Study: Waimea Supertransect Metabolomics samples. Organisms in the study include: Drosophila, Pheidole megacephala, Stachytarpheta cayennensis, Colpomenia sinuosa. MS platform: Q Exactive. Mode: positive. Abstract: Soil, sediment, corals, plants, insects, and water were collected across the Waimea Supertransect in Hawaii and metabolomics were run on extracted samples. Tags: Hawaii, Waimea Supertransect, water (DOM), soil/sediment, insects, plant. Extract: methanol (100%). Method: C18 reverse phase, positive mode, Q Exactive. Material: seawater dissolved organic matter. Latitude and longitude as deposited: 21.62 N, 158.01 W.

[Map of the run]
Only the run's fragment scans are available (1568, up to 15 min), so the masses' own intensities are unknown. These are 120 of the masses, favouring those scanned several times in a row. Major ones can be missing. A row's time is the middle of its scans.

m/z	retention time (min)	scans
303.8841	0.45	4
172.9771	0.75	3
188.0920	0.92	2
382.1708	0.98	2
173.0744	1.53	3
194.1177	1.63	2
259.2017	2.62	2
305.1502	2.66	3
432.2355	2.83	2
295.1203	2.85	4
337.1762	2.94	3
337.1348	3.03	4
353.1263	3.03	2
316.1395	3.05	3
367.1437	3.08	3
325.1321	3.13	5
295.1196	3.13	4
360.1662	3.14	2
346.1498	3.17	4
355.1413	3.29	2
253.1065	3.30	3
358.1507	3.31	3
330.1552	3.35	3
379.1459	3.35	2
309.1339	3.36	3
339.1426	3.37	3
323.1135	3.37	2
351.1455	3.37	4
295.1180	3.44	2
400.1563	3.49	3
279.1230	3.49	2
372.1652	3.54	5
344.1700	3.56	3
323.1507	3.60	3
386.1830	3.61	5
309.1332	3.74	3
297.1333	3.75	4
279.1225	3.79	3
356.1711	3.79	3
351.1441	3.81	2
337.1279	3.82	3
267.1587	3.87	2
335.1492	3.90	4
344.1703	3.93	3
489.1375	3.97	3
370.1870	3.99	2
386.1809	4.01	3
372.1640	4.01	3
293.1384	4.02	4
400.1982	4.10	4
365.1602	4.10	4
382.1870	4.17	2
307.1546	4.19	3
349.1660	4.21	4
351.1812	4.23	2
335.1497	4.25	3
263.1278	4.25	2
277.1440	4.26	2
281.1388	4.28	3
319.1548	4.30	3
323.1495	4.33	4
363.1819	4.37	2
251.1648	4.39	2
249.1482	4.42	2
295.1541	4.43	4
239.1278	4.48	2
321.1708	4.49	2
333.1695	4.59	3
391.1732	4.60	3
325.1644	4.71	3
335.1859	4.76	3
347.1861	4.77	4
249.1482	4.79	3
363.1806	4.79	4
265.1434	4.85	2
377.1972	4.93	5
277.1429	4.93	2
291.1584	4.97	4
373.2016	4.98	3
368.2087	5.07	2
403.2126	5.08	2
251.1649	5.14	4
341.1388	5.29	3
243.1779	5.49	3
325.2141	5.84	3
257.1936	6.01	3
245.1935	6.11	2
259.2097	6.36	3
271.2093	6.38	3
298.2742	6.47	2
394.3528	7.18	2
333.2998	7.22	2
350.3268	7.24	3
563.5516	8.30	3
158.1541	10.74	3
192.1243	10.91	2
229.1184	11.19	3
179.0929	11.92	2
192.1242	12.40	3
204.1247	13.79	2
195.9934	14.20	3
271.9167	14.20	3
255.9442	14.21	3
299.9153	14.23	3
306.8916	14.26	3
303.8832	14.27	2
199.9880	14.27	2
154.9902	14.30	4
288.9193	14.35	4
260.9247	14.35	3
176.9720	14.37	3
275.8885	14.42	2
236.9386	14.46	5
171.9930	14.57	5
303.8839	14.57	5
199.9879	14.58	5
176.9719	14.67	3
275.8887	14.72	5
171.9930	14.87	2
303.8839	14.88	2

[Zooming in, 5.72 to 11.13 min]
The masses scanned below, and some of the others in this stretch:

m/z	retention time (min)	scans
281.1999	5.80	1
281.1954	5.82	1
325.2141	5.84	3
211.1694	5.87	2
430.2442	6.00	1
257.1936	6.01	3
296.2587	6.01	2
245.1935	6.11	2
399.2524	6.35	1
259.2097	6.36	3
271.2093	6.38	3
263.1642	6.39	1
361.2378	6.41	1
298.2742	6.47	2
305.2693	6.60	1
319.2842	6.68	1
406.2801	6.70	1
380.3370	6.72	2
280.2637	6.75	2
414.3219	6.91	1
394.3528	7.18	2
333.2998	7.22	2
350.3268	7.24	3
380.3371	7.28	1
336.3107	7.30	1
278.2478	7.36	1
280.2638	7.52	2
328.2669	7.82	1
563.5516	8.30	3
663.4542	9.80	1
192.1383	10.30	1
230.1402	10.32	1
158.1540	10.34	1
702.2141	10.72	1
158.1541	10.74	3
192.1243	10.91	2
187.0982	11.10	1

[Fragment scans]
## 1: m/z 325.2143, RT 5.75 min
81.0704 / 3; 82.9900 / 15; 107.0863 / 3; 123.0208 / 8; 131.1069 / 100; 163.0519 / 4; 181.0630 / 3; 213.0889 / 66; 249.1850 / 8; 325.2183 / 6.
Ion formula probably C15H34O5P+.
Peaks:
82.9900: H4O3P+
123.0208: C3H8O3P+
131.1069: C7H15O2+
163.0519: C6H12O3P+
213.0889: C7H18O5P+
325.2183: C15H34O5P+ (precursor)

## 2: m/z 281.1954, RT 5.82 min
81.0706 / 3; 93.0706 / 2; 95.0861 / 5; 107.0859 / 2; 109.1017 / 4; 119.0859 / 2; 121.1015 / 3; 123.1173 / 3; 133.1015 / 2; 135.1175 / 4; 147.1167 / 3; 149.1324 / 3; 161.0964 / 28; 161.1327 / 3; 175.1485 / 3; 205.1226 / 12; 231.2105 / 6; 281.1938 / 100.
By mass alone: 161.1327 C12H17+, 135.1175 C10H15+, 133.1015 C10H13+, 123.1173 C9H15+, 121.1015 C9H13+, 119.0859 C9H11+, 109.1017 C8H13+, 107.0859 C8H11+, 95.0861 C7H11+, 93.0706 C7H9+, 81.0706 C6H9+.

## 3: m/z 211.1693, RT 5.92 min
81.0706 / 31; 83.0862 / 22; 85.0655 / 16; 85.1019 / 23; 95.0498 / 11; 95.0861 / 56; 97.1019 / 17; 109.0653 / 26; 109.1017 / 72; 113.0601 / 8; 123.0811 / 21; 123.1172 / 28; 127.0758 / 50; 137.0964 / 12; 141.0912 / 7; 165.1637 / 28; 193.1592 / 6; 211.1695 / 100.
Likely formula C13H22O2 ([M+H]+, ion C13H23O2+).
Peaks:
81.0706: C6H9+
83.0862: C6H11+
85.0655: C5H9O+
85.1019: C6H13+
95.0498: C6H7O+
95.0861: C7H11+
97.1019: C7H13+
109.0653: C7H9O+
109.1017: C8H13+
113.0601: C6H9O2+ (loss of C7H14)
123.0811: C8H11O+ (loss of C5H12O)
123.1172: C9H15+ (loss of C4H8O2)
127.0758: C7H11O2+ (loss of C6H12)
137.0964: C9H13O+ (loss of C4H10O)
141.0912: C8H13O2+ (loss of C5H10)
165.1637: C12H21+ (loss of CH2O2)
193.1592: C13H21O+ (loss of H2O)
211.1695: C13H23O2+ (precursor)

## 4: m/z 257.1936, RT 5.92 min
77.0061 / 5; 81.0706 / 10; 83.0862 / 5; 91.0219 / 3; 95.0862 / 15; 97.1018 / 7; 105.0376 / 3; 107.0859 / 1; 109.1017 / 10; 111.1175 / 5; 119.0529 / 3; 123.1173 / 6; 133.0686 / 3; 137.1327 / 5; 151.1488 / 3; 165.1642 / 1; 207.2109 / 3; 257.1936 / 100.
Likely formula C15H28OS ([M+H]+, ion C15H29OS+).
Peaks:
77.0061: C2H5OS+
81.0706: C6H9+
83.0862: C6H11+
91.0219: C3H7OS+
95.0862: C7H11+
97.1018: C7H13+
105.0376: C4H9OS+
107.0859: C8H11+
109.1017: C8H13+
111.1175: C8H15+
119.0529: C5H11OS+
123.1173: C9H15+
133.0686: C6H13OS+
137.1327: C10H17+
151.1488: C11H19+
165.1642: C12H21+ (loss of C3H8OS)
207.2109: C15H27+ (loss of H2OS)
257.1936: C15H29OS+ (precursor)

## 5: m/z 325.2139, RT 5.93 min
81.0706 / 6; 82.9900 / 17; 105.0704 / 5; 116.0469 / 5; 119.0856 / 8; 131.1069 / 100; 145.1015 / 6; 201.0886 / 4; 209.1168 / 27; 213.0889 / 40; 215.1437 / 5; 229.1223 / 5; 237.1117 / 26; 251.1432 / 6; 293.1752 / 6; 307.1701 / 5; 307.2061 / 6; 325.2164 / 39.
Ion formula probably C22H29O2+.

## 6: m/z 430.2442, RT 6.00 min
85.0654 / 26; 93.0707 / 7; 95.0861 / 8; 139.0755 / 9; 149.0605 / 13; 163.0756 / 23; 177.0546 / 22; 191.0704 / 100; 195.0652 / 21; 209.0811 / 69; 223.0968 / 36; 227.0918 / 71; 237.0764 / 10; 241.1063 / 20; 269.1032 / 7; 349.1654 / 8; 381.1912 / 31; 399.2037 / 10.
Likely formula C21H32O8 ([M+NH4]+, ion C21H36NO8+).
Peaks:
85.0654: C5H9O+
93.0707: C7H9+
95.0861: C7H11+
139.0755: C8H11O2+
149.0605: C9H9O2+
163.0756: C10H11O2+
177.0546: C10H9O3+
191.0704: C11H11O3+
195.0652: C10H11O4+
209.0811: C11H13O4+
223.0968: C12H15O4+
227.0918: C11H15O5+
269.1032: C13H17O6+
349.1654: C19H25O6+
381.1912: C20H29O7+
399.2037: C20H31O8+ (loss of CH5N)

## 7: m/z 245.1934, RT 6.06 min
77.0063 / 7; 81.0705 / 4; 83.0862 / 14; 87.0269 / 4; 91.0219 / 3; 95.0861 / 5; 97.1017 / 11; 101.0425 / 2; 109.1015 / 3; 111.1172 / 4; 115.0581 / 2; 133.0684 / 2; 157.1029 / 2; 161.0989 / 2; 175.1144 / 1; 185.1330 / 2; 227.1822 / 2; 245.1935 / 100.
Likely formula C14H28OS ([M+H]+, ion C14H29OS+).
Peaks:
77.0063: C2H5OS+
81.0705: C6H9+
83.0862: C6H11+
87.0269: C4H7S+
91.0219: C3H7OS+
95.0861: C7H11+
97.1017: C7H13+
101.0425: C5H9S+
109.1015: C8H13+
111.1172: C8H15+
115.0581: C6H11S+
133.0684: C6H13OS+
245.1935: C14H29OS+ (precursor)

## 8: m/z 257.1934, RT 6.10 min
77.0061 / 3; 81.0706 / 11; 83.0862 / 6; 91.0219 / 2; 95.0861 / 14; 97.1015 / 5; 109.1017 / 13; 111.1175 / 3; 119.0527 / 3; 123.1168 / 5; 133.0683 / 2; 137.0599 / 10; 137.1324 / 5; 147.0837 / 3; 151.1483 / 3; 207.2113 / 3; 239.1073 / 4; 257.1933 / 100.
Likely formula C15H28OS ([M+H]+, ion C15H29OS+).
Peaks:
77.0061: C2H5OS+
81.0706: C6H9+
83.0862: C6H11+
91.0219: C3H7OS+
95.0861: C7H11+
97.1015: C7H13+
109.1017: C8H13+
111.1175: C8H15+
119.0527: C5H11OS+
123.1168: C9H15+
133.0683: C6H13OS+
137.1324: C10H17+
147.0837: C7H15OS+
151.1483: C11H19+
207.2113: C15H27+ (loss of H2OS)
257.1933: C15H29OS+ (precursor)

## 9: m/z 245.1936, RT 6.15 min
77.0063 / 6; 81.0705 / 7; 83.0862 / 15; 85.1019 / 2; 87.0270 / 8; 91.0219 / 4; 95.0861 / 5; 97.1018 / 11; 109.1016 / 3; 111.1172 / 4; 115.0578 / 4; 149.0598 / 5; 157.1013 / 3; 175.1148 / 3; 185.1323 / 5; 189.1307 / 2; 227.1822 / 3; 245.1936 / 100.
Likely formula C14H28OS ([M+H]+, ion C14H29OS+).
Peaks:
77.0063: C2H5OS+
81.0705: C6H9+
83.0862: C6H11+
85.1019: C6H13+
87.0270: C4H7S+
91.0219: C3H7OS+
95.0861: C7H11+
97.1018: C7H13+
109.1016: C8H13+
111.1172: C8H15+
115.0578: C6H11S+
175.1148: C9H19OS+ (loss of C5H10)
189.1307: C10H21OS+ (loss of C4H8)
245.1936: C14H29OS+ (precursor)

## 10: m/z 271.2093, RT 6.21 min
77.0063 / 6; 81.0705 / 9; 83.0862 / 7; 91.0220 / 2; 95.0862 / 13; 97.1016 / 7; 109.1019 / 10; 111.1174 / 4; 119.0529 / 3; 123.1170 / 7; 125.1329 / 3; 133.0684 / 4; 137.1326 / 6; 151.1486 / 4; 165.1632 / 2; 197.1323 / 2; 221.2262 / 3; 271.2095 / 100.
Likely formula C16H30OS ([M+H]+, ion C16H31OS+).
Peaks:
77.0063: C2H5OS+
81.0705: C6H9+
83.0862: C6H11+
91.0220: C3H7OS+
95.0862: C7H11+
97.1016: C7H13+
109.1019: C8H13+
111.1174: C8H15+
119.0529: C5H11OS+
123.1170: C9H15+
125.1329: C9H17+
133.0684: C6H13OS+
137.1326: C10H17+
151.1486: C11H19+
221.2262: C16H29+ (loss of H2OS)
271.2095: C16H31OS+ (precursor)

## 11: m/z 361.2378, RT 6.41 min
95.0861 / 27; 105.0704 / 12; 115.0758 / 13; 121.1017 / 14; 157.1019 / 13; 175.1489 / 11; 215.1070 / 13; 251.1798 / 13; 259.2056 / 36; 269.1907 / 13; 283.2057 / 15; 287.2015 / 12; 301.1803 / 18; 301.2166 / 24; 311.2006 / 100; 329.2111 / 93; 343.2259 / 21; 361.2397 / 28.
Composition C22H33O4+; not identified further.
Peaks:
95.0861: C7H11+
105.0704: C8H9+
115.0758: C6H11O2+
121.1017: C9H13+
157.1019: C12H13+
175.1489: C13H19+
215.1070: C14H15O2+
251.1798: C19H23+
259.2056: C18H27O+
269.1907: C19H25O+ (loss of C3H8O3)
283.2057: C20H27O+ (loss of C2H6O3)
287.2015: C19H27O2+ (loss of C3H6O2)
301.1803: C19H25O3+ (loss of C3H8O)
301.2166: C20H29O2+ (loss of C2H4O2)
311.2006: C21H27O2+
329.2111: C21H29O3+ (loss of CH4O)
361.2397: C22H33O4+ (precursor)

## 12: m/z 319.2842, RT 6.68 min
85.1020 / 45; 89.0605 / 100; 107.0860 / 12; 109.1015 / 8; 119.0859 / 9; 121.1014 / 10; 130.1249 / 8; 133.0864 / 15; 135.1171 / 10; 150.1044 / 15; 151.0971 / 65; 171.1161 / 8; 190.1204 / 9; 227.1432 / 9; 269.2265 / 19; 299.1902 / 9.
Likely Triethylene Glycol Monododecyl Ether, CCCCCCCCCCCCOCCOCCOCCO or a close isomer (C18H38O4, [M+H]+).
Peaks:
85.1020: C6H13+
107.0860: C8H11+
109.1015: C8H13+
119.0859: C9H11+
121.1014: C9H13+
135.1171: C10H15+
151.0971: C6H15O4+

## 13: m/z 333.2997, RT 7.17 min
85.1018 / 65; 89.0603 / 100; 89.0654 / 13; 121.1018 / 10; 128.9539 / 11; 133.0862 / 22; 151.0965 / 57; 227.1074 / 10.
Likely formula C19H40O4 ([M+H]+, ion C19H41O4+).
Structure candidates for C19H40O4 [M+H]+, most likely first:
2-[2-(2-tridecoxyethoxy)ethoxy]ethanol, CCCCCCCCCCCCCOCCOCCOCCO 0.55
2-[2-[2-(11-methyldodecoxy)ethoxy]ethoxy]ethanol, CC(C)CCCCCCCCCCOCCOCCOCCO 0.04
other 0.41
Peaks:
85.1018: C6H13+
121.1018: C9H13+
151.0965: C6H15O4+

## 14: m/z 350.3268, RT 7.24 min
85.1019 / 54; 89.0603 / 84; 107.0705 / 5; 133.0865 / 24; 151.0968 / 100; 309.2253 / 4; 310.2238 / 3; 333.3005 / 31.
Appears at about the same time as scan 13, and the two masses fit one molecule, C19H40O4, as [M+H]+ there and [M+NH4]+ here. Tentatively 2-[2-(2-tridecoxyethoxy)ethoxy]ethanol, CCCCCCCCCCCCCOCCOCCOCCO or a related isomer (C19H40O4, [M+NH4]+).
Peaks:
85.1019: C6H13+
107.0705: C4H11O3+
151.0968: C6H15O4+
333.3005: C19H41O4+ (loss of NH3)

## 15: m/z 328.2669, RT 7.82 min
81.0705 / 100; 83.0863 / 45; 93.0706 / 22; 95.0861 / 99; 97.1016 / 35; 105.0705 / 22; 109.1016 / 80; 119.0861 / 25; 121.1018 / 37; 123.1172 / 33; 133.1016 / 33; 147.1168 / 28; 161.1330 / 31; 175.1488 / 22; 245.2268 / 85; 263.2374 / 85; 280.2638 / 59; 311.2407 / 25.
C19H38NOS+ fits the precursor's mass; [M+H]+ of C19H37NOS. Structure not assigned.
Peaks:
81.0705: C6H9+
83.0863: C6H11+
93.0706: C7H9+
95.0861: C7H11+
97.1016: C7H13+
105.0705: C8H9+
109.1016: C8H13+
119.0861: C9H11+
121.1018: C9H13+
123.1172: C9H15+
133.1016: C10H13+
147.1168: C11H15+
161.1330: C12H17+
175.1488: C13H19+
245.2268: C18H29+
263.2374: C18H31O+
280.2638: C18H34NO+ (loss of CH4S)
311.2407: C19H35OS+ (loss of NH3)

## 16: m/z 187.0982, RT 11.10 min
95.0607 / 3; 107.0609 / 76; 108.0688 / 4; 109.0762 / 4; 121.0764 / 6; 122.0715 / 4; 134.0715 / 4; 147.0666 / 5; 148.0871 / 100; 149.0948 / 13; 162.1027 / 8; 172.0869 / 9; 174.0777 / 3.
Ion formula probably C10H11N4+.
Peaks:
107.0609: C6H7N2+ (loss of C4H4N2)
121.0764: C7H9N2+ (loss of C3H2N2)
147.0666: C7H7N4+ (loss of C3H4)
148.0871: C8H10N3+ (loss of C2HN)

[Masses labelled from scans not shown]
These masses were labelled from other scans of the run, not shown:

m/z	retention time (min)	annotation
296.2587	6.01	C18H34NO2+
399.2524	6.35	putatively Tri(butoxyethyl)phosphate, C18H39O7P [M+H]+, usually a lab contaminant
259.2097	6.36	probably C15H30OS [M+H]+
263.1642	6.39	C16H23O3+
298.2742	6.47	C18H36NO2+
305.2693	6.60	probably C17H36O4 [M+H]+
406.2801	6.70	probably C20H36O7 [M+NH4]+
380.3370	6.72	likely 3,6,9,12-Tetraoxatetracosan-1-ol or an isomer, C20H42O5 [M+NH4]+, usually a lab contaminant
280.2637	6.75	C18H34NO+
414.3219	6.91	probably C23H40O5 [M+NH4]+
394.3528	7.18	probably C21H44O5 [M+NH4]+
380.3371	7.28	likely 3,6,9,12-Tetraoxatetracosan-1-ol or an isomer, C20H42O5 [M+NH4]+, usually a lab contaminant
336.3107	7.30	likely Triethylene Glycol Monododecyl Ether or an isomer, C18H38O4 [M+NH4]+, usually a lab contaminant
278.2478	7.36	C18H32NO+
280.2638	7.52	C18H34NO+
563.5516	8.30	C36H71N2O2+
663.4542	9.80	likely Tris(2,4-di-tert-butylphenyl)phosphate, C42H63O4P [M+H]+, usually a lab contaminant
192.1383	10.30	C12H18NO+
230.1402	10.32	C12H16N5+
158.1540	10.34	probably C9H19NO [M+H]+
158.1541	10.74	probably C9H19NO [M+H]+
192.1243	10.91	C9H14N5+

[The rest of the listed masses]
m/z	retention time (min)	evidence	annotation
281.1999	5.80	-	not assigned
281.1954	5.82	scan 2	not assigned
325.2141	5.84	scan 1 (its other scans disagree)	tentatively C15H34O5P+
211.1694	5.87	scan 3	probably C13H22O2 [M+H]+
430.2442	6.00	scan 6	probably C21H32O8 [M+NH4]+
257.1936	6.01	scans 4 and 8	probably C15H28OS [M+H]+
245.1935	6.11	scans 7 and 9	probably C14H28OS [M+H]+
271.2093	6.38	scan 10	probably C16H30OS [M+H]+
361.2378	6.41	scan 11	C22H33O4+
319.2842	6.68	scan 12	likely Triethylene Glycol Monododecyl Ether or an isomer, C18H38O4 [M+H]+, usually a lab contaminant
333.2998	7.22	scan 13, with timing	probably [M+H]+ of the molecule that gives 350.3268 (tentatively 2-[2-(2-tridecoxyethoxy)ethoxy]ethanol or an isomer), usually a lab contaminant
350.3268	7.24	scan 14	tentatively 2-[2-(2-tridecoxyethoxy)ethoxy]ethanol or an isomer, C19H40O4 [M+NH4]+, usually a lab contaminant
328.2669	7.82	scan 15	probably C19H37NOS [M+H]+
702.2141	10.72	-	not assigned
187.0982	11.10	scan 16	tentatively C10H11N4+

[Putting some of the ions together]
- At 7.24 min, 2 masses probably come from one molecule, tentatively 2-[2-(2-tridecoxyethoxy)ethoxy]ethanol or an isomer (C19H40O4), usually a lab contaminant: 350.3268 [M+NH4]+ and 333.2998 [M+H]+.